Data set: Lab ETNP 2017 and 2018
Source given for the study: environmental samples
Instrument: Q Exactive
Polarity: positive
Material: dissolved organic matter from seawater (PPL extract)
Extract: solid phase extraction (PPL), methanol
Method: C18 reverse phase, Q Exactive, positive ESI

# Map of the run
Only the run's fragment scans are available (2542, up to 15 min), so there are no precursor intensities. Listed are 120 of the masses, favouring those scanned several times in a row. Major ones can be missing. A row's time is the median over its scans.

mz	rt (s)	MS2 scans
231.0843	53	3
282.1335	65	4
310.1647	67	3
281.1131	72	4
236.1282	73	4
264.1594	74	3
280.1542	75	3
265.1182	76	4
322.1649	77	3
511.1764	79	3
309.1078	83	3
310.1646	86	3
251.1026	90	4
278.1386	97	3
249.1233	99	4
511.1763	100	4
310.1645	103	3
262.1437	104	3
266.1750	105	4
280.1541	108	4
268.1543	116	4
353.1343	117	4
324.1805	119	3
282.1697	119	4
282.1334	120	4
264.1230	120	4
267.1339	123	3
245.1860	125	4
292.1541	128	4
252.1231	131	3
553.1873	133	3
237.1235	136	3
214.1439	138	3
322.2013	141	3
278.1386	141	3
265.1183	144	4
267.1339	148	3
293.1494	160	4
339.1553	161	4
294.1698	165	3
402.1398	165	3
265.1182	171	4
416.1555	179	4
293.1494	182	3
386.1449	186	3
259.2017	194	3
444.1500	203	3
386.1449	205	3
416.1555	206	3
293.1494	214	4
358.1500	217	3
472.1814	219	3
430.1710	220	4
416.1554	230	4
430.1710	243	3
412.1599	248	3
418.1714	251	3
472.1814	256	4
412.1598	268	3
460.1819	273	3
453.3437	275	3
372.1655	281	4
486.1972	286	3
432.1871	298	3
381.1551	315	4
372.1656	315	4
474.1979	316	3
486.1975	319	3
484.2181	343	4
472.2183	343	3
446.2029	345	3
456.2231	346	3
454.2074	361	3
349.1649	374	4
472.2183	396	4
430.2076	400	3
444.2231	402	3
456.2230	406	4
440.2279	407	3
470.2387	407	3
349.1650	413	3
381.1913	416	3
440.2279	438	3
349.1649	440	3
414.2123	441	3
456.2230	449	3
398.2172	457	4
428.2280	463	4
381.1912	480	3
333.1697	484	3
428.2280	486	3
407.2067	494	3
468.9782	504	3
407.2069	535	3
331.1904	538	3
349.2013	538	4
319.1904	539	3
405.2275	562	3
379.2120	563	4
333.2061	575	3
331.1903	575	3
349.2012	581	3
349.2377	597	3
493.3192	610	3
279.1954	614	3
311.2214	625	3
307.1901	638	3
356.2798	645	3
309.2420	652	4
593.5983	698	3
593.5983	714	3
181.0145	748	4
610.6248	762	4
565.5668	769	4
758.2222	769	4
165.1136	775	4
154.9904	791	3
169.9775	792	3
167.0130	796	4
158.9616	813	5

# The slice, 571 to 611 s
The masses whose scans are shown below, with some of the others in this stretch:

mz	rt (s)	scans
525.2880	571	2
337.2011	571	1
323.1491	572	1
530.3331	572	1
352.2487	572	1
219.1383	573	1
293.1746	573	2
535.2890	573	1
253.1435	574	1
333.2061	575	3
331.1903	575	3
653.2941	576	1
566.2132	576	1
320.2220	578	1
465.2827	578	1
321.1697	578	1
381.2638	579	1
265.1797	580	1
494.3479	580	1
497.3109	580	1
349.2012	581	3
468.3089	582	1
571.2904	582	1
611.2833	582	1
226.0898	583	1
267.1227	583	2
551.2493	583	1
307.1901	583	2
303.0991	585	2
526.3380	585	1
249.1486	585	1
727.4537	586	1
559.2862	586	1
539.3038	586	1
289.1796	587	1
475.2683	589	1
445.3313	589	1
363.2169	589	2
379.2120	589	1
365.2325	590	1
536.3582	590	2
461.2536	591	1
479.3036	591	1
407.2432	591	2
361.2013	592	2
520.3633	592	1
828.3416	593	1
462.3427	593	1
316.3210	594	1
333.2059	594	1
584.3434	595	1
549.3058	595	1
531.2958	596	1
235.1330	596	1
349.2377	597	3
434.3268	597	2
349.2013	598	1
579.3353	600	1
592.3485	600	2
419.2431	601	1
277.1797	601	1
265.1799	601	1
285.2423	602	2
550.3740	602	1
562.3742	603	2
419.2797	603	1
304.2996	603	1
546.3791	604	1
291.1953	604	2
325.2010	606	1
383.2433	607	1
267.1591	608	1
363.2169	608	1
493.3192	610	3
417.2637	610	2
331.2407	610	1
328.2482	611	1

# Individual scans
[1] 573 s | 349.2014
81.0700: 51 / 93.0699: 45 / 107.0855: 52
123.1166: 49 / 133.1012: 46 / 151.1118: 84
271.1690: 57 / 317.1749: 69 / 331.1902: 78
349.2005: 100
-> Composition C20H29O5+; not identified further. (p = 1.00).
Peak formulas, by exact mass: 349.2005: C20H29O5+ (precursor) | 331.1902: C20H27O4+ (loss of H2O) | 317.1749: C19H25O4+ (loss of CH4O) | 271.1690: C18H23O2+ (loss of C2H6O3) | 151.1118: C10H15O+ (loss of C10H14O4) | 133.1012: C10H13+ | 123.1166: C9H15+ | 107.0855: C8H11+ | 93.0699: C7H9+ | 81.0700: C6H9+

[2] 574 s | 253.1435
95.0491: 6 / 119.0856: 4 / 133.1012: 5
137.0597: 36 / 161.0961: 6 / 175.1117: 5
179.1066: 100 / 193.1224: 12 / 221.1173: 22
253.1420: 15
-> Ion C14H21O4+, likely [M+H]+ of C14H20O4; structure open. (p = 0.88).
Peak formulas, by exact mass: 253.1420: C14H21O4+ (precursor) | 221.1173: C13H17O3+ (loss of CH4O) | 193.1224: C12H17O2+ (loss of C2H4O2) | 179.1066: C11H15O2+ (loss of C3H6O2) | 175.1117: C12H15O+ (loss of C2H6O3) | 161.0961: C11H13O+ (loss of C3H8O3) | 137.0597: C8H9O2+ (loss of C6H12O2) | 133.1012: C10H13+ (loss of C4H8O4) | 119.0856: C9H11+ (loss of C5H10O4) | 95.0491: C6H7O+ (loss of C8H14O3)

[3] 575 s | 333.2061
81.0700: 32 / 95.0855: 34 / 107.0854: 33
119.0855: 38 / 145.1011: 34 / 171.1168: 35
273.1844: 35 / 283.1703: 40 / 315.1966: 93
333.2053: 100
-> Composition C20H29O4+; not identified further. (p = 0.99).
Peak formulas, by exact mass: 333.2053: C20H29O4+ (precursor) | 315.1966: C20H27O3+ (loss of H2O) | 283.1703: C19H23O2+ | 273.1844: C18H25O2+ (loss of C2H4O2) | 171.1168: C13H15+ (loss of C7H14O4) | 145.1011: C11H13+ (loss of C9H16O4) | 119.0855: C9H11+ | 107.0854: C8H11+ | 95.0855: C7H11+ | 81.0700: C6H9+

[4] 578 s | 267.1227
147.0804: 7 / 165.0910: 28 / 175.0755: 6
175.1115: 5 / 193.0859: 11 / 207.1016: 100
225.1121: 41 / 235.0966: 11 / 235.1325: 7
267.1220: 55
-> Composition C14H19O5+; not identified further. (p = 1.00).
Peak formulas, by exact mass: 267.1220: C14H19O5+ (precursor) | 235.0966: C13H15O4+ (loss of CH4O) | 225.1121: C12H17O4+ (loss of C2H2O) | 207.1016: C12H15O3+ (loss of C2H4O2) | 193.0859: C11H13O3+ (loss of C3H6O2) | 175.1115: C12H15O+ (loss of C2H4O4) | 175.0755: C11H11O2+ (loss of C3H8O3) | 165.0910: C10H13O2+ (loss of C4H6O3) | 147.0804: C10H11O+ (loss of C4H8O4)

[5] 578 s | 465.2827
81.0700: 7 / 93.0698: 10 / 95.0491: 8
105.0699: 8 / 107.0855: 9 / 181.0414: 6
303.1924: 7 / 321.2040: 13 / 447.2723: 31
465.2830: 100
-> Ion formula probably C24H42NaO7+. (p = 0.79).
Peak formulas, by exact mass: 465.2830: C24H42NaO7+ (precursor) | 447.2723: C24H40NaO6+ (loss of H2O) | 321.2040: C17H30NaO4+ (loss of C7H12O3) | 303.1924: C17H28NaO3+ (loss of C7H14O4) | 107.0855: C8H11+ | 105.0699: C8H9+ | 95.0491: C6H7O+ | 93.0698: C7H9+ | 81.0700: C6H9+

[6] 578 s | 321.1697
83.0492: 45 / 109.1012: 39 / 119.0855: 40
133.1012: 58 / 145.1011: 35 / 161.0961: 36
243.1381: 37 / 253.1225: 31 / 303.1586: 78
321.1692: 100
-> Composition C18H25O5+; not identified further. (p = 1.00).
Peak formulas, by exact mass: 321.1692: C18H25O5+ (precursor) | 303.1586: C18H23O4+ (loss of H2O) | 253.1225: C17H17O2+ | 243.1381: C16H19O2+ (loss of C2H6O3) | 161.0961: C11H13O+ (loss of C7H12O4) | 145.1011: C11H13+ (loss of C7H12O5) | 133.1012: C10H13+ (loss of C8H12O5) | 119.0855: C9H11+ | 109.1012: C8H13+ | 83.0492: C5H7O+

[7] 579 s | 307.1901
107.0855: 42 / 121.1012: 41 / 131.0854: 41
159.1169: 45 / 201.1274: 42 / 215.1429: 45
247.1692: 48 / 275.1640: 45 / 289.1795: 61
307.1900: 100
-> Composition C18H27O4+; not identified further. (p = 1.00).
Peak formulas, by exact mass: 307.1900: C18H27O4+ (precursor) | 289.1795: C18H25O3+ (loss of H2O) | 275.1640: C17H23O3+ (loss of CH4O) | 247.1692: C16H23O2+ (loss of C2H4O2) | 215.1429: C15H19O+ (loss of C3H8O3) | 201.1274: C14H17O+ (loss of C4H10O3) | 159.1169: C12H15+ (loss of C6H12O4) | 131.0854: C10H11+ (loss of C8H16O4) | 121.1012: C9H13+ (loss of C9H14O4) | 107.0855: C8H11+

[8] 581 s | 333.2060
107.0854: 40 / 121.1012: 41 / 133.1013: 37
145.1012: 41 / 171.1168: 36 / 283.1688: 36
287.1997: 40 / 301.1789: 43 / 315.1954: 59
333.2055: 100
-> Composition C20H29O4+; not identified further. (p = 1.00).
Peak formulas, by exact mass: 333.2055: C20H29O4+ (precursor) | 315.1954: C20H27O3+ (loss of H2O) | 301.1789: C19H25O3+ (loss of CH4O) | 287.1997: C19H27O2+ (loss of CH2O2) | 283.1688: C19H23O2+ | 171.1168: C13H15+ (loss of C7H14O4) | 145.1012: C11H13+ (loss of C9H16O4) | 133.1013: C10H13+ | 121.1012: C9H13+ | 107.0854: C8H11+

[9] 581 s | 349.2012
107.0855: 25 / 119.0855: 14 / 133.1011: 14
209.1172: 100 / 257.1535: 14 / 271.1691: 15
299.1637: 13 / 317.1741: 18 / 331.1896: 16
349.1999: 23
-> Composition C20H29O5+; not identified further. (p = 1.00).
Peak formulas, by exact mass: 349.1999: C20H29O5+ (precursor) | 331.1896: C20H27O4+ (loss of H2O) | 317.1741: C19H25O4+ (loss of CH4O) | 299.1637: C19H23O3+ | 271.1691: C18H23O2+ (loss of C2H6O3) | 257.1535: C17H21O2+ (loss of C3H8O3) | 209.1172: C12H17O3+ (loss of C8H12O2) | 133.1011: C10H13+ | 119.0855: C9H11+ | 107.0855: C8H11+

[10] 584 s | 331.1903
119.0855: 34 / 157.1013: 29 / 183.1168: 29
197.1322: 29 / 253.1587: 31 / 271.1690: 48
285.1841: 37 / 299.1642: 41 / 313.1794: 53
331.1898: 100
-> Composition C20H27O4+; not identified further. (p = 0.99).
Peak formulas, by exact mass: 331.1898: C20H27O4+ (precursor) | 313.1794: C20H25O3+ (loss of H2O) | 299.1642: C19H23O3+ (loss of CH4O) | 285.1841: C19H25O2+ (loss of CH2O2) | 271.1690: C18H23O2+ (loss of C2H4O2) | 253.1587: C18H21O+ (loss of C2H6O3) | 197.1322: C15H17+ (loss of C5H10O4) | 183.1168: C14H15+ (loss of C6H12O4) | 157.1013: C12H13+ (loss of C8H14O4) | 119.0855: C9H11+

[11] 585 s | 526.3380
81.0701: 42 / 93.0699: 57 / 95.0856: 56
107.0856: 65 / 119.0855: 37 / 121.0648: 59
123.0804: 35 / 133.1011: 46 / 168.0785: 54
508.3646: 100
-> Composition C28H48NO8+; not identified further. A better scan would help confirm this. (p = 0.95).
Peak formulas, by exact mass: 168.0785: C9H12O3+• | 133.1011: C10H13+ | 123.0804: C8H11O+ | 121.0648: C8H9O+ | 119.0855: C9H11+ | 107.0856: C8H11+ | 95.0856: C7H11+ | 93.0699: C7H9+ | 81.0701: C6H9+

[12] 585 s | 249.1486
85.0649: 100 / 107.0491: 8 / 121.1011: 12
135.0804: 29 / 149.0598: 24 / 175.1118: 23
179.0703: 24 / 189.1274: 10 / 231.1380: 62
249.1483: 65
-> Composition C15H21O3+; not identified further. (p = 1.00).
Peak formulas, by exact mass: 249.1483: C15H21O3+ (precursor) | 231.1380: C15H19O2+ (loss of H2O) | 189.1274: C13H17O+ (loss of C2H4O2) | 179.0703: C10H11O3+ (loss of C5H10) | 175.1118: C12H15O+ (loss of C3H6O2) | 149.0598: C9H9O2+ (loss of C6H12O) | 135.0804: C9H11O+ (loss of C6H10O2) | 121.1011: C9H13+ (loss of C6H8O3) | 107.0491: C7H7O+ (loss of C8H14O2) | 85.0649: C5H9O+ (loss of C10H12O2)

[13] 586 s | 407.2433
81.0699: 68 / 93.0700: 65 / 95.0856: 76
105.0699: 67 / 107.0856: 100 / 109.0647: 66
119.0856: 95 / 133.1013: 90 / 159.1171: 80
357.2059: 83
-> Ion C23H35O6+, likely [M+H]+ of C23H34O6; structure open. (p = 0.84).
Peak formulas, by exact mass: 357.2059: C22H29O4+ | 159.1171: C12H15+ | 133.1013: C10H13+ | 119.0856: C9H11+ | 109.0647: C7H9O+ | 107.0856: C8H11+ | 105.0699: C8H9+ | 95.0856: C7H11+ | 93.0700: C7H9+ | 81.0699: C6H9+

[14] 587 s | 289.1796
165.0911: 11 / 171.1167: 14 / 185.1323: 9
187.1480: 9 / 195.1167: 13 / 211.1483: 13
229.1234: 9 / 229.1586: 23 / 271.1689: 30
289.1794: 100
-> Composition C18H25O3+; not identified further. (p = 1.00).
Peak formulas, by exact mass: 289.1794: C18H25O3+ (precursor) | 271.1689: C18H23O2+ (loss of H2O) | 229.1586: C16H21O+ (loss of C2H4O2) | 211.1483: C16H19+ (loss of C2H6O3) | 195.1167: C15H15+ | 187.1480: C14H19+ (loss of C4H6O3) | 185.1323: C14H17+ (loss of C4H8O3) | 171.1167: C13H15+ (loss of C5H10O3) | 165.0911: C10H13O2+ (loss of C8H12O)

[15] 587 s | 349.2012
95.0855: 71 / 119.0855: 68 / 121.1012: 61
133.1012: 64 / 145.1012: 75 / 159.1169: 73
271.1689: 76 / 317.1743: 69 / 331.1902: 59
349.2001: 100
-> Composition C20H29O5+; not identified further. (p = 1.00).
Peak formulas, by exact mass: 349.2001: C20H29O5+ (precursor) | 331.1902: C20H27O4+ (loss of H2O) | 317.1743: C19H25O4+ (loss of CH4O) | 271.1689: C18H23O2+ (loss of C2H6O3) | 159.1169: C12H15+ (loss of C8H14O5) | 145.1012: C11H13+ | 133.1012: C10H13+ | 121.1012: C9H13+ | 119.0855: C9H11+ | 95.0855: C7H11+

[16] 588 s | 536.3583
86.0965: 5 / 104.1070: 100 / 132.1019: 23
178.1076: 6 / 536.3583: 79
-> [M+H]+ of C30H49NO7; probably LDGCC 20:5, CCC=CCC=CCC=CCC=CCC=CCCCC(=O)OCC(O)COC(OCC[N+](C)(C)C)C(=O)[O-] or a near isomer. A better scan would help confirm this. (p = 0.72).
Peak formulas, by exact mass: 536.3583: C30H50NO7+ (precursor) | 178.1076: C7H16NO4+ | 132.1019: C6H14NO2+ | 104.1070: C5H14NO+ | 86.0965: C5H12N+

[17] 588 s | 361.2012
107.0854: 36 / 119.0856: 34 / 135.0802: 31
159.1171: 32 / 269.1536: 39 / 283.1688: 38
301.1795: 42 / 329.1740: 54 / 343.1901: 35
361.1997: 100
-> Composition C21H29O5+; not identified further. (p = 1.00).
Peak formulas, by exact mass: 361.1997: C21H29O5+ (precursor) | 343.1901: C21H27O4+ (loss of H2O) | 329.1740: C20H25O4+ (loss of CH4O) | 301.1795: C19H25O3+ (loss of C2H4O2) | 283.1688: C19H23O2+ (loss of C2H6O3) | 269.1536: C18H21O2+ (loss of C3H8O3) | 159.1171: C12H15+ | 135.0802: C9H11O+ | 119.0856: C9H11+ | 107.0854: C8H11+

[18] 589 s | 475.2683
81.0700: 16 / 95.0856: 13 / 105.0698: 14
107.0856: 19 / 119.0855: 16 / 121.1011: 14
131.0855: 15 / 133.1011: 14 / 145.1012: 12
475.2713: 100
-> Ion formula probably C27H39O7+. Another ion of the same compound would help confirm this. (p = 0.83).
Peak formulas, by exact mass: 475.2713: C27H39O7+ (precursor) | 145.1012: C11H13+ | 133.1011: C10H13+ | 131.0855: C10H11+ | 121.1011: C9H13+ | 119.0855: C9H11+ | 107.0856: C8H11+ | 105.0698: C8H9+ | 95.0856: C7H11+ | 81.0700: C6H9+

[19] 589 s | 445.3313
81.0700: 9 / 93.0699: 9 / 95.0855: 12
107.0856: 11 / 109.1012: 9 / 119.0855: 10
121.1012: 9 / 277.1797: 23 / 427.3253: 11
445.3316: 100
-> Composition C28H45O4+; not identified further. A better scan would help confirm this. (p = 0.98).
Peak formulas, by exact mass: 445.3316: C28H45O4+ (precursor) | 277.1797: C17H25O3+ (loss of C11H20O) | 121.1012: C9H13+ | 119.0855: C9H11+ | 109.1012: C8H13+ | 107.0856: C8H11+ | 95.0855: C7H11+ | 93.0699: C7H9+ | 81.0700: C6H9+

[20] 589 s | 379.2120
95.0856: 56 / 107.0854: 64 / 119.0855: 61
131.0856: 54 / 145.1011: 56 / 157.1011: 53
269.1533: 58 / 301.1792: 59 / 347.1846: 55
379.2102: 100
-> Ion C21H31O6+, likely [M+H]+ of C21H30O6; structure open. (p = 0.85).
Peak formulas, by exact mass: 379.2102: C21H31O6+ (precursor) | 347.1846: C20H27O5+ (loss of CH4O) | 301.1792: C19H25O3+ (loss of C2H6O3) | 269.1533: C18H21O2+ | 157.1011: C12H13+ | 145.1011: C11H13+ | 131.0856: C10H11+ | 119.0855: C9H11+ | 107.0854: C8H11+ | 95.0856: C7H11+

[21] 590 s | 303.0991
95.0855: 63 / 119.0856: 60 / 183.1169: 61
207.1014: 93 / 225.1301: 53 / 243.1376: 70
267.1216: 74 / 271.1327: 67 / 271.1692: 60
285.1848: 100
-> Ion C15H20KO4+, likely [M+K]+ of C15H20O4; structure open. (p = 0.92).
Peak formulas, by exact mass: 207.1014: C12H15O3+ (loss of C3H5KO) | 183.1169: C14H15+ | 119.0856: C9H11+ (loss of C6H9KO4) | 95.0855: C7H11+

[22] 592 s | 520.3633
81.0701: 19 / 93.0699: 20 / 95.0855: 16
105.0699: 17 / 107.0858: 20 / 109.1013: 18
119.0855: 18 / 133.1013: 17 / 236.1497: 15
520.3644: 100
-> Composition C30H50NO6+; not identified further. (p = 1.00).
Peak formulas, by exact mass: 520.3644: C30H50NO6+ (precursor) | 236.1497: C10H22NO5+ | 133.1013: C10H13+ | 119.0855: C9H11+ | 109.1013: C8H13+ | 107.0858: C8H11+ | 105.0699: C8H9+ | 95.0855: C7H11+ | 93.0699: C7H9+ | 81.0701: C6H9+

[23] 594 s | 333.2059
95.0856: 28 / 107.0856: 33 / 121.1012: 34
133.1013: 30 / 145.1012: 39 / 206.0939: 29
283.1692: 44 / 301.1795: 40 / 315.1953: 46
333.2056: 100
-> Composition C20H29O4+; not identified further. (p = 1.00).
Peak formulas, by exact mass: 333.2056: C20H29O4+ (precursor) | 315.1953: C20H27O3+ (loss of H2O) | 301.1795: C19H25O3+ (loss of CH4O) | 283.1692: C19H23O2+ | 206.0939: C12H14O3+• | 145.1012: C11H13+ (loss of C9H16O4) | 133.1013: C10H13+ | 121.1012: C9H13+ | 107.0856: C8H11+ | 95.0856: C7H11+

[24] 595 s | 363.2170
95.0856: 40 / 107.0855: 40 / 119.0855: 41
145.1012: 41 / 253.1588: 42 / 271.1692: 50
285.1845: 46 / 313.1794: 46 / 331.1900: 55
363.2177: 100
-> Ion C21H31O5+, likely [M+H]+ of C21H30O5; structure open. (p = 0.71).
Peak formulas, by exact mass: 363.2177: C21H31O5+ (precursor) | 331.1900: C20H27O4+ (loss of CH4O) | 313.1794: C20H25O3+ | 285.1845: C19H25O2+ (loss of C2H6O3) | 271.1692: C18H23O2+ (loss of C3H8O3) | 253.1588: C18H21O+ | 145.1012: C11H13+ | 119.0855: C9H11+ | 107.0855: C8H11+ | 95.0856: C7H11+

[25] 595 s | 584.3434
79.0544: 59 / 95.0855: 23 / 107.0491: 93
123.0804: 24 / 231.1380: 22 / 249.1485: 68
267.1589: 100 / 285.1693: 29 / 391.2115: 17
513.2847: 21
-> Ion C30H50NO10+, likely [M+NH4]+ of C30H46O10; structure open. (p = 0.98).
Peak formulas, by exact mass: 513.2847: C30H41O7+ | 391.2115: C22H31O6+ (loss of C8H19NO4) | 285.1693: C15H25O5+ | 267.1589: C15H23O4+ | 249.1485: C15H21O3+ | 231.1380: C15H19O2+ | 123.0804: C8H11O+ | 107.0491: C7H7O+ | 95.0855: C7H11+ | 79.0544: C6H7+

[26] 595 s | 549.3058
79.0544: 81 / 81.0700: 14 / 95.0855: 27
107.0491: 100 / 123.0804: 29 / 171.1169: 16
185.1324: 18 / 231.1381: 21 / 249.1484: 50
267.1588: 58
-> Elutes with scan 25, and the two masses fit one molecule, C30H46O10, as [M+NH4]+ there and [M+H-H2O]+ here. The ion is then C30H45O9+.
Peak formulas, by exact mass: 267.1588: C15H23O4+ | 249.1484: C15H21O3+ | 231.1381: C15H19O2+ | 185.1324: C14H17+ | 171.1169: C13H15+ | 123.0804: C8H11O+ | 107.0491: C7H7O+ | 95.0855: C7H11+ | 81.0700: C6H9+ | 79.0544: C6H7+

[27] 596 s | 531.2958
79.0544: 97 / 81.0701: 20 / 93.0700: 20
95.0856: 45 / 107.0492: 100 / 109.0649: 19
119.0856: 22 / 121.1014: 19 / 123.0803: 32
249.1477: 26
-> Comes out with scan 25, and together they fit one molecule, C30H46O10, as [M+NH4]+ there and [M+H-2H2O]+ here. The ion is then C30H43O8+.
Peak formulas, by exact mass: 249.1477: C15H21O3+ | 123.0803: C8H11O+ | 121.1014: C9H13+ | 119.0856: C9H11+ | 109.0649: C7H9O+ | 107.0492: C7H7O+ | 95.0856: C7H11+ | 93.0700: C7H9+ | 81.0701: C6H9+ | 79.0544: C6H7+

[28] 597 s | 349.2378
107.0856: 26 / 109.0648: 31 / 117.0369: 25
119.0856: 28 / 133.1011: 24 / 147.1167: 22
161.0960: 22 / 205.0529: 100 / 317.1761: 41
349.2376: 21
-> Ion formula probably C21H33O4+. (p = 0.84).
Peak formulas, by exact mass: 349.2376: C21H33O4+ (precursor) | 161.0960: C11H13O+ (loss of C10H20O3) | 147.1167: C11H15+ | 133.1011: C10H13+ | 119.0856: C9H11+ | 109.0648: C7H9O+ | 107.0856: C8H11+

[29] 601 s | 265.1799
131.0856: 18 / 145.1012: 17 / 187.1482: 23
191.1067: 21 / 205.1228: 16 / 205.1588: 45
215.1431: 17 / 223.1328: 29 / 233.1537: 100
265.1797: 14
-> Ion C16H25O3+, likely [M+H]+ of C16H24O3; structure open. (p = 0.87).
Peak formulas, by exact mass: 265.1797: C16H25O3+ (precursor) | 233.1537: C15H21O2+ (loss of CH4O) | 223.1328: C13H19O3+ (loss of C3H6) | 215.1431: C15H19O+ | 205.1588: C14H21O+ (loss of C2H4O2) | 205.1228: C13H17O2+ (loss of C3H8O) | 191.1067: C12H15O2+ (loss of C4H10O) | 187.1482: C14H19+ (loss of C2H6O3) | 145.1012: C11H13+ (loss of C5H12O3) | 131.0856: C10H11+ (loss of C6H14O3)

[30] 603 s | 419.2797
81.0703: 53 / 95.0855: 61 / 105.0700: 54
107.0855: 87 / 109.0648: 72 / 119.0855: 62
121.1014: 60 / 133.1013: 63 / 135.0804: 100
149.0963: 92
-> Ion C25H39O5+, likely [M+H]+ of C25H38O5; structure open. (p = 0.83).
Peak formulas, by exact mass: 149.0963: C10H13O+ | 135.0804: C9H11O+ | 133.1013: C10H13+ | 121.1014: C9H13+ | 119.0855: C9H11+ | 109.0648: C7H9O+ | 107.0855: C8H11+ | 105.0700: C8H9+ | 95.0855: C7H11+ | 81.0703: C6H9+

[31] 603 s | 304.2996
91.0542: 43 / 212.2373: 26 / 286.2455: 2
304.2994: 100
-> Benzododecinium, CCCCCCCCCCCC[N+](C)(C)Cc1ccccc1 or a close isomer (C21H38N, [M]+). (p = 0.97).
Peak formulas, by exact mass: 304.2994: C21H38N+ (precursor) | 212.2373: C14H30N+ (loss of C7H8) | 91.0542: C7H7+

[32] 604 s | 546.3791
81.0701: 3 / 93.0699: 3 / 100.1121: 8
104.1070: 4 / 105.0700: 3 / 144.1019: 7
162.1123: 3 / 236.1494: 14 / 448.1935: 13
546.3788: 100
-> [M+H]+ of LDGTS 22:6, C32H51NO6 (rule-based lipid annotation). The chain is known only by its carbons and double bonds.
Peak formulas, by exact mass: 546.3788: C32H52NO6+ (precursor) | 236.1494: C10H22NO5+ | 162.1123: C7H16NO3+ | 144.1019: C7H14NO2+ | 105.0700: C8H9+ | 100.1121: C6H14N+ | 93.0699: C7H9+ | 81.0701: C6H9+

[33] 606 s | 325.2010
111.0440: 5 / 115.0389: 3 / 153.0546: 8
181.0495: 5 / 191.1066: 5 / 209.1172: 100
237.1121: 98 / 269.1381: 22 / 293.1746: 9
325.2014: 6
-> Ion formula probably C18H29O5+. (p = 0.84).
Peak formulas, by exact mass: 325.2014: C18H29O5+ (precursor) | 293.1746: C17H25O4+ (loss of CH4O) | 269.1381: C14H21O5+ (loss of C4H8) | 237.1121: C13H17O4+ (loss of C5H12O) | 209.1172: C12H17O3+ (loss of C6H12O2) | 191.1066: C12H15O2+ (loss of C6H14O3) | 181.0495: C9H9O4+ (loss of C9H20O) | 153.0546: C8H9O3+ (loss of C10H20O2) | 111.0440: C6H7O2+

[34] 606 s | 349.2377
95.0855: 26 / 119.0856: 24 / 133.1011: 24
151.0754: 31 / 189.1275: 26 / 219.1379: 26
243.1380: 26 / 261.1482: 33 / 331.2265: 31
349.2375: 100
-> Composition C21H33O4+; not identified further. (p = 1.00).
Peak formulas, by exact mass: 349.2375: C21H33O4+ (precursor) | 331.2265: C21H31O3+ (loss of H2O) | 261.1482: C16H21O3+ (loss of C5H12O) | 219.1379: C14H19O2+ (loss of C7H14O2) | 189.1275: C13H17O+ (loss of C8H16O3) | 151.0754: C9H11O2+ (loss of C12H22O2) | 133.1011: C10H13+ | 119.0856: C9H11+ | 95.0855: C7H11+

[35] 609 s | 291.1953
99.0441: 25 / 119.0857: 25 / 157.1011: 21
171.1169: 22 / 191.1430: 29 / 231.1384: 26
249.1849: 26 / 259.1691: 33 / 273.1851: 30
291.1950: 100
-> Composition C18H27O3+; not identified further. (p = 1.00).
Peak formulas, by exact mass: 291.1950: C18H27O3+ (precursor) | 273.1851: C18H25O2+ (loss of H2O) | 259.1691: C17H23O2+ (loss of CH4O) | 249.1849: C16H25O2+ (loss of C2H2O) | 231.1384: C15H19O2+ (loss of C3H8O) | 191.1430: C13H19O+ (loss of C5H8O2) | 171.1169: C13H15+ (loss of C5H12O3) | 157.1011: C12H13+ (loss of C6H14O3) | 119.0857: C9H11+ (loss of C9H16O3) | 99.0441: C5H7O2+ (loss of C13H20O)

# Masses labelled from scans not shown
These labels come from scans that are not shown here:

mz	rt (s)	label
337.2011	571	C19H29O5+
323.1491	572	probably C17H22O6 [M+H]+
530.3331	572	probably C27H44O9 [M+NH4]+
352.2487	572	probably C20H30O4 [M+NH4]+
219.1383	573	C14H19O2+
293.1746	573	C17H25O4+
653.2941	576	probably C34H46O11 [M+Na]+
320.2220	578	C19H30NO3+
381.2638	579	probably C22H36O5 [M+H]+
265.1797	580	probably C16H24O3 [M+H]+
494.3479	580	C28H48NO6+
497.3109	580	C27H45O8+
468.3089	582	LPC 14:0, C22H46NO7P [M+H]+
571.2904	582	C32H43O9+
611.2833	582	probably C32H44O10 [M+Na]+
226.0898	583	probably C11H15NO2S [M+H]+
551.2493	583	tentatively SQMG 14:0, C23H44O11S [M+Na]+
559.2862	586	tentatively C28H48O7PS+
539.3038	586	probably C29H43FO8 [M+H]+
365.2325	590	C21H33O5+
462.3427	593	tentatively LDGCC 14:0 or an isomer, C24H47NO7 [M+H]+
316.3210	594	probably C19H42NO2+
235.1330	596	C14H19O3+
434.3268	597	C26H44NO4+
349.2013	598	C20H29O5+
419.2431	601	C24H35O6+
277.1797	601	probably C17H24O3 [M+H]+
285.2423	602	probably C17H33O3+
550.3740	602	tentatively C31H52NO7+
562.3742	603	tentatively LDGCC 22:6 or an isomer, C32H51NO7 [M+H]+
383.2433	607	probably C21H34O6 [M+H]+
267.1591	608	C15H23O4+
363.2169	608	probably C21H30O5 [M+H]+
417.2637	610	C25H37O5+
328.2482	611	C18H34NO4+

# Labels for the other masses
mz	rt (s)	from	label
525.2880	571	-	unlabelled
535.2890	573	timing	probably [M+Na]+ of the molecule that gives 530.3331 (C27H44O9)
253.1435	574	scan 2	probably C14H20O4 [M+H]+
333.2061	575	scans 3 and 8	C20H29O4+
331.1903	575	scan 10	C20H27O4+
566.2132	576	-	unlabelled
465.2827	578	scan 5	tentatively C24H42NaO7+
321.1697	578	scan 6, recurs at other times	C18H25O5+ (perhaps background, or a peak's tail)
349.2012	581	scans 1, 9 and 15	C20H29O5+
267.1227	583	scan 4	C14H19O5+
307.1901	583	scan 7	C18H27O4+
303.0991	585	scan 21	probably C15H20O4 [M+K]+
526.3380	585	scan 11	probably C28H48NO8+
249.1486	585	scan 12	C15H21O3+
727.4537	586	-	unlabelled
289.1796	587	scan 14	C18H25O3+
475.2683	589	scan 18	tentatively C27H39O7+
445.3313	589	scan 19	probably C28H45O4+
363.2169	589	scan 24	probably C21H30O5 [M+H]+
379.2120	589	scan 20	probably C21H30O6 [M+H]+
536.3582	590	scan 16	likely LDGCC 20:5 or an isomer, C30H49NO7 [M+H]+
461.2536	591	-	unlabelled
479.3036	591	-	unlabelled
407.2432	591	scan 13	probably C23H34O6 [M+H]+
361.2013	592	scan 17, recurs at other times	C21H29O5+ (perhaps background, or a peak's tail)
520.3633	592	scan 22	C30H50NO6+
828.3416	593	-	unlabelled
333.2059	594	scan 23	C20H29O4+
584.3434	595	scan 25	probably C30H46O10 [M+NH4]+
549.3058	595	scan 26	probably C30H44O9 [M+H]+
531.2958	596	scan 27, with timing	probably [M+H-H2O]+ of the molecule that gives 549.3058 (C30H44O9)
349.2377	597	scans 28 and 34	tentatively C21H33O4+
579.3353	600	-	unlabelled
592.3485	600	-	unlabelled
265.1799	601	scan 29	probably C16H24O3 [M+H]+
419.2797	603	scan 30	probably C25H38O5 [M+H]+
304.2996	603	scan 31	Benzododecinium or an isomer, C21H38N [M]+, usually a lab contaminant
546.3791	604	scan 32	LDGTS 22:6, C32H51NO6 [M+H]+
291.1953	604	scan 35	C18H27O3+
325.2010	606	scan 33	tentatively C18H29O5+
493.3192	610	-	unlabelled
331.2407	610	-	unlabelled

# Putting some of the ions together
- At 572 s, 2 masses probably come from one molecule, C27H44O9: 530.3331 [M+NH4]+ and 535.2890 [M+Na]+.
- At 595 s, 2 masses probably come from one molecule, C30H44O9: 549.3058 [M+H]+ and 531.2958 [M+H-H2O]+.